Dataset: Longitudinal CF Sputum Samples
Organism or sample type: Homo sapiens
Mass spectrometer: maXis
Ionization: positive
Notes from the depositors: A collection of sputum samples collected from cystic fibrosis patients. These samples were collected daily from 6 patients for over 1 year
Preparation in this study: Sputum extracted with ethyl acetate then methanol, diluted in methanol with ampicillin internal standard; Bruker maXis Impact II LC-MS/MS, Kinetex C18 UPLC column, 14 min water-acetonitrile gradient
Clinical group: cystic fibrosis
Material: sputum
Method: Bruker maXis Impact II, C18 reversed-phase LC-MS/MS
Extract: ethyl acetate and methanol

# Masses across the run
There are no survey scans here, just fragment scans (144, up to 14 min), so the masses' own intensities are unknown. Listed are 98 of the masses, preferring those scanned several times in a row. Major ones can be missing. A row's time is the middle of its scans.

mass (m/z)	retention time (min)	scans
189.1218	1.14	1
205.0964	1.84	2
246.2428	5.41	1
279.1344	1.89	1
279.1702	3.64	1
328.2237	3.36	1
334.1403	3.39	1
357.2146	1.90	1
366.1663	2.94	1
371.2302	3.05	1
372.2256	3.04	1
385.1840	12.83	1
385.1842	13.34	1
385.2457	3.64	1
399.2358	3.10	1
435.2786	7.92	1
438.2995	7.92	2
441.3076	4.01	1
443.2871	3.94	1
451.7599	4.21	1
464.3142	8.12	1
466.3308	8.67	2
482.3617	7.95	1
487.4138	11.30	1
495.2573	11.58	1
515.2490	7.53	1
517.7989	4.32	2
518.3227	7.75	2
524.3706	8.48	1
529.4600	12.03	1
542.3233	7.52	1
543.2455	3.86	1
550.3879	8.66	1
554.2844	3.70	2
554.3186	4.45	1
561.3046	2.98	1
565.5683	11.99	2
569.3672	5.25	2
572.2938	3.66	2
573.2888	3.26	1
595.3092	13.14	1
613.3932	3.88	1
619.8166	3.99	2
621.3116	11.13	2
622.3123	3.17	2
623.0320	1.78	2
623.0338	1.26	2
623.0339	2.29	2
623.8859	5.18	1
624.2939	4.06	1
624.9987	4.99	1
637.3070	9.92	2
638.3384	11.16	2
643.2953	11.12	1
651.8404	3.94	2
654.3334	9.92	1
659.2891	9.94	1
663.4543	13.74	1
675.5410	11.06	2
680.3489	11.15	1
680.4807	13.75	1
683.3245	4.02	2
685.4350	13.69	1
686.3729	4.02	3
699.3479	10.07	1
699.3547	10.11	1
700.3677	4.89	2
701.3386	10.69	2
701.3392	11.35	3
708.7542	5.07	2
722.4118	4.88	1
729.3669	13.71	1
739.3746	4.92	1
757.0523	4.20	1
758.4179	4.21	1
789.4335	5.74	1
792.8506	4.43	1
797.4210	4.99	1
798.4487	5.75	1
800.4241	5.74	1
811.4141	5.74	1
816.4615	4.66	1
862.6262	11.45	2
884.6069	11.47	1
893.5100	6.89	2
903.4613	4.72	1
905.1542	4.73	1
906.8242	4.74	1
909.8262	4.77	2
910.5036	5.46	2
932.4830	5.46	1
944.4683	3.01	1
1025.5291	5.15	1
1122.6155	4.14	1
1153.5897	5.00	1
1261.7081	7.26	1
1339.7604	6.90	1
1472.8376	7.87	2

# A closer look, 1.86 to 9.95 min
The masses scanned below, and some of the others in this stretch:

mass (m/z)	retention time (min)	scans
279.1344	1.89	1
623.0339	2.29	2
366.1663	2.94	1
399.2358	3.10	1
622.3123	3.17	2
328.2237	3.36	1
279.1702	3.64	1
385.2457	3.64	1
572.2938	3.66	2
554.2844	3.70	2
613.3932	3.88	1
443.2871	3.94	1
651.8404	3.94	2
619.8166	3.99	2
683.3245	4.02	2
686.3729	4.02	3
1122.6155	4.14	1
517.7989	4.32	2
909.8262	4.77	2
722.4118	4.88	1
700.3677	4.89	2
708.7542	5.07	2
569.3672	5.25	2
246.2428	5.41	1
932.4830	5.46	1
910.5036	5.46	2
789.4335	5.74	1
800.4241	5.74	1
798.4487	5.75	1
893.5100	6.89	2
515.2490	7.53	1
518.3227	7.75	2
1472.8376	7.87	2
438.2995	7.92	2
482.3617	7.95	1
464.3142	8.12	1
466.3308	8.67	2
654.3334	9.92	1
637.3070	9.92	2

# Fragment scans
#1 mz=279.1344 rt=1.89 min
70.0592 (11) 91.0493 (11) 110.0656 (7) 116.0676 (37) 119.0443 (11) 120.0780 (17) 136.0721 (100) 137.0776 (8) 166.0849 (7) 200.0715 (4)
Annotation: [M+H]+ of C14H18N2O4; probably tyrosyl-proline, NC(Cc1ccc(O)cc1)C(=O)N1CCCC1C(=O)O or a near isomer. Likely class: Carboxylic acids and derivatives. A better scan would help confirm this.
Assigned peaks:
91.0493 C2H7N2O2+
119.0443 C3H7N2O3+
166.0849 C9H12NO2+
200.0715 C12H10NO2+

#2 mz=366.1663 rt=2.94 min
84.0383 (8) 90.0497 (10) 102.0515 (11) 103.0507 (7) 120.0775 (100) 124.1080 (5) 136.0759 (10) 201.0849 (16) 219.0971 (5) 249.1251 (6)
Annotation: [M+H]+ of C17H23N3O6; a weak lead is Phe-Glu-Ala, CC(NC(=O)C(CCC(=O)O)NC(=O)C(N)Cc1ccccc1)C(=O)O or something close to it.
Assigned peaks:
103.0507 C3H7N2O2+
136.0759 C8H10NO+
201.0849 C8H13N2O4+
219.0971 C8H15N2O5+
Structure candidates for C17H23N3O6 [M+H]+, most likely first:
21% Phe-Glu-Ala, CC(NC(=O)C(CCC(=O)O)NC(=O)C(N)Cc1ccccc1)C(=O)O
79% none of these

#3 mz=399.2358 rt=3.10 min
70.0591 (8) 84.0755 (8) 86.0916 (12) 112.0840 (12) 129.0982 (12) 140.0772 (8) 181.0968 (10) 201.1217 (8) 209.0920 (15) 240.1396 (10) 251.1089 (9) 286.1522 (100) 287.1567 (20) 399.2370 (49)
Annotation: Ion C17H31N6O5+, likely [M+H]+ of C17H30N6O5; structure open. A better scan would help confirm this.
Assigned peaks:
181.0968 C9H13N2O2+
209.0920 C10H13N2O3+
251.1089 C6H15N6O5+
399.2370 C17H31N6O5+ (precursor)

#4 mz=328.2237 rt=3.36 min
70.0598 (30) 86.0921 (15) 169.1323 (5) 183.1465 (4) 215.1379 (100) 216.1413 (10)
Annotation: [M+H]+ of C16H29N3O4; a weak lead is Ile-Pro-Val, CCC(C)C(N)C(=O)N1CCCC1C(=O)NC(C(=O)O)C(C)C or something close to it.
Assigned peaks:
169.1323 C9H17N2O+
215.1379 C10H19N2O3+
Structure candidates for C16H29N3O4 [M+H]+, most likely first:
27% Ile-Pro-Val, CCC(C)C(N)C(=O)N1CCCC1C(=O)NC(C(=O)O)C(C)C
13% Leu-Pro-Val, CC(C)CC(N)C(=O)N1CCCC1C(=O)NC(C(=O)O)C(C)C
60% none of these

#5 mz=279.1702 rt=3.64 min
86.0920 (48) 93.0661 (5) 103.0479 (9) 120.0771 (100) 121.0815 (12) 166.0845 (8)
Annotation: Ion C15H23N2O3+, likely [M+H]+ of C15H22N2O3; structure open. Likely class: Carboxylic acids and derivatives. A better scan would help confirm this.
Assigned peaks:
93.0661 C2H9N2O2+
166.0845 C9H12NO2+

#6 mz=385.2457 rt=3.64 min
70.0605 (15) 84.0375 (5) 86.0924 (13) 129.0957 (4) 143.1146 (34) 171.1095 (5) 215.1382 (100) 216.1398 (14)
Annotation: Ion C18H33N4O5+, likely [M+H]+ of C18H32N4O5; structure open. A better scan would help confirm this.
Assigned peaks:
215.1382 C10H19N2O3+

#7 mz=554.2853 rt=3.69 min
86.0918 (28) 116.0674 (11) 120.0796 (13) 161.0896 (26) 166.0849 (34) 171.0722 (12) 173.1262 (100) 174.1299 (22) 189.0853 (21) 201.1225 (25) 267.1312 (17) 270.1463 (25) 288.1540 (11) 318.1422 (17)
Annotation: Ion C25H40N5O9+, likely [M+H]+ of C25H39N5O9; structure open.
Assigned peaks:
120.0796 C8H10N+
166.0849 C9H12NO2+
201.1225 C9H17N2O3+
288.1540 C12H22N3O5+
Structure candidates for C25H39N5O9 [M+H]+, most likely first:
7% CC(C)CC(NC(=O)C(N)CO)C(=O)NC(CO)C(=O)NC(C(=O)NC(Cc1ccccc1)C(=O)O)C(C)O (in silico)
4% CCC(C)C(NC(=O)C(N)CO)C(=O)NC(CO)C(=O)NC(C(=O)NC(Cc1ccccc1)C(=O)O)C(C)O (in silico)
89% none of these

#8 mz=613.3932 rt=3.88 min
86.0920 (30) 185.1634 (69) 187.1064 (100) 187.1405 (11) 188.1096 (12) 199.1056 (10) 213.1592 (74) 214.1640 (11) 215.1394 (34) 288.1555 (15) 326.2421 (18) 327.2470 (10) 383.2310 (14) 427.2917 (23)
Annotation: Ion C29H53N6O8+, likely [M+H]+ of C29H52N6O8; structure open. Likely class: Polypeptides.
Assigned peaks:
185.1634 C10H21N2O+
187.1064 C8H15N2O3+
213.1592 C11H21N2O2+
215.1394 C10H19N2O3+
288.1555 C12H22N3O5+
326.2421 C17H32N3O3+
327.2470 C15H31N6O2+
383.2310 C18H31N4O5+

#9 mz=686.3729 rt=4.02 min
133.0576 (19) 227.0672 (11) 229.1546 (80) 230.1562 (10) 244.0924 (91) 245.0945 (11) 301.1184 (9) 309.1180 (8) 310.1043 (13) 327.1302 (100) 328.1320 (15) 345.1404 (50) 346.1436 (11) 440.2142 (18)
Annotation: Ion C30H52N7O11+, likely [M+H]+ of C30H51N7O11; structure open.
Assigned peaks:
229.1546 C11H21N2O3+

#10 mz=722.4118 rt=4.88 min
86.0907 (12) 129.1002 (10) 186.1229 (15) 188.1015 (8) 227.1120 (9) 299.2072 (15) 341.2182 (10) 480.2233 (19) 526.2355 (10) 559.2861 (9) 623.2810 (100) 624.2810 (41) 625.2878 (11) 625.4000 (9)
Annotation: Ion formula probably C32H57N7NaO10+. This ion alone may not settle the call.
Assigned peaks:
186.1229 C8H16N3O2+

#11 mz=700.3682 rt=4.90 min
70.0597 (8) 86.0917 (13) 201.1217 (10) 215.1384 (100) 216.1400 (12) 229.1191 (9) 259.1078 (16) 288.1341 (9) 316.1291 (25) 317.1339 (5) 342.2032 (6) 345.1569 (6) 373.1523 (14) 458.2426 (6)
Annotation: Ion formula probably C34H50N7O9+.
Assigned peaks:
215.1384 C10H19N2O3+
259.1078 C14H15N2O3+
288.1341 C15H18N3O3+
Structure candidates for C34H49N7O9 [M+H]+, most likely first:
11% CCC(C)C(NC(=O)CNC(=O)CNC(=O)C(Cc1ccccc1)NC(=O)C1CCC(=O)N1)C(=O)N1CCCC1C(=O)NC(C(=O)O)C(C)C (in silico)
3% CC(C)CC(NC(=O)CNC(=O)CNC(=O)C(Cc1ccccc1)NC(=O)C1CCC(=O)N1)C(=O)N1CCCC1C(=O)NC(C(=O)O)C(C)C (in silico)
86% none of these

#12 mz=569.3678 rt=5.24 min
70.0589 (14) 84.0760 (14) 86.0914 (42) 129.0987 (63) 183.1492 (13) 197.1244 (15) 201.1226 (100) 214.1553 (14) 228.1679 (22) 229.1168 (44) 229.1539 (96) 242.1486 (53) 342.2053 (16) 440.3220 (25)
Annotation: Ion formula probably C27H49N6O7+.
Assigned peaks:
183.1492 C10H19N2O+
197.1244 C5H17N4O4+
201.1226 C9H17N2O3+
214.1553 C10H20N3O2+
229.1168 C10H17N2O4+
229.1539 C11H21N2O3+
242.1486 C11H20N3O3+
440.3220 C22H42N5O4+

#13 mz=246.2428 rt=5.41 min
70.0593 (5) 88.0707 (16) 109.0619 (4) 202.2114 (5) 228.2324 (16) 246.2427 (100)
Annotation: Ion formula C14H32NO2+; adduct and structure open.

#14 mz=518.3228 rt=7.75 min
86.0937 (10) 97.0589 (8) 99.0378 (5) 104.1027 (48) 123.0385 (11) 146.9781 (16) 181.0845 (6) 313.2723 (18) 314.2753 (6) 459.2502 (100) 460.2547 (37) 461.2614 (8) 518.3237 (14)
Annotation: Likely the lipid LPC 16:0 (C24H50NO7P, [M+Na]+).
Assigned peaks:
313.2723 C19H37O3+
459.2502 C21H41NaO7P+
461.2614 C21H43NaO7P+
518.3237 C24H50NNaO7P+ (precursor)

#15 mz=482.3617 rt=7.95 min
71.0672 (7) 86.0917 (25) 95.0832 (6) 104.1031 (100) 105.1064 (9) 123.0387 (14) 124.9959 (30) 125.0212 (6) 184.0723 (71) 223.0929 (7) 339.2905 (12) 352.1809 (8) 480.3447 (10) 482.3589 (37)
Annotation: Ion formula C24H53NO6P+; adduct and structure open. A better scan would help confirm this.

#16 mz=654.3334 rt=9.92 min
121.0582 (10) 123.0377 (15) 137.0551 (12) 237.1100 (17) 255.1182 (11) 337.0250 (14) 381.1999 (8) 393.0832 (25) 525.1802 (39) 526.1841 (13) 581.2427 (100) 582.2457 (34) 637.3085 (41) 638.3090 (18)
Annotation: Ion formula probably C33H54NO8P2+. This spectrum alone may not be enough to confirm it.
Assigned peaks:
237.1100 C13H17O4+
255.1182 C20H15+
393.0832 C15H23O8P2+
525.1802 C25H35O8P2+
581.2427 C29H43O8P2+
637.3085 C33H51O8P2+
Structure candidates for C33H50O8P2 [M+NH4]+, most likely first:
25% CC(C)(C)c1ccc(OP2(=O)OCC3(CO2)COP(=O)(Oc2ccc(C(C)(C)C)cc2C(C)(C)C)OC3)c(C(C)(C)C)c1
75% none of these

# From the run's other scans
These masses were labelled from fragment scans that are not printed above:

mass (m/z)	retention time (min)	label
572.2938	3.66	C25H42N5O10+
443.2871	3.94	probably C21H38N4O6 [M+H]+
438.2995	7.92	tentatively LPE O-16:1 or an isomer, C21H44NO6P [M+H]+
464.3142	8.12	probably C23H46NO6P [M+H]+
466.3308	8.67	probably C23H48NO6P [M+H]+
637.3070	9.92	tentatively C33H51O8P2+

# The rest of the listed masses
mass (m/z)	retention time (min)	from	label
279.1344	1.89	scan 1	likely tyrosyl-proline or an isomer, C14H18N2O4 [M+H]+
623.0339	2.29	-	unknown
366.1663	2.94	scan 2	tentatively Phe-Glu-Ala or an isomer, C17H23N3O6 [M+H]+
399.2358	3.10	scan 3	probably C17H30N6O5 [M+H]+
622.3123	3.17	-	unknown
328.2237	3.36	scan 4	tentatively Ile-Pro-Val or an isomer, C16H29N3O4 [M+H]+
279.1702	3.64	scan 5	probably C15H22N2O3 [M+H]+
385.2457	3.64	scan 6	probably C18H32N4O5 [M+H]+
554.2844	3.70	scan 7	probably C25H39N5O9 [M+H]+
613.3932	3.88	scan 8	probably C29H52N6O8 [M+H]+
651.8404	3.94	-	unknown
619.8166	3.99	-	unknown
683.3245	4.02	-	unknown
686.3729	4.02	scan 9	probably C30H51N7O11 [M+H]+
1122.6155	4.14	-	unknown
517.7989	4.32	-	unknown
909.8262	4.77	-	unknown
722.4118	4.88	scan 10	tentatively C32H57N7NaO10+
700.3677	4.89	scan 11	tentatively C34H50N7O9+
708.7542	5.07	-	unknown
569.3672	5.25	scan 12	tentatively C27H49N6O7+
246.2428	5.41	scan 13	probably C14H32NO2+
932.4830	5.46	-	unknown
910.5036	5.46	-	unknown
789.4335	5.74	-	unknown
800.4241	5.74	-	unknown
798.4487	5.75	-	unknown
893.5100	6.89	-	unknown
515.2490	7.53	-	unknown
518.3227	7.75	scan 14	likely LPC 16:0, C24H50NO7P [M+Na]+
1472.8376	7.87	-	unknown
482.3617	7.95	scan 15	probably C24H53NO6P+
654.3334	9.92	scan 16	tentatively C33H54NO8P2+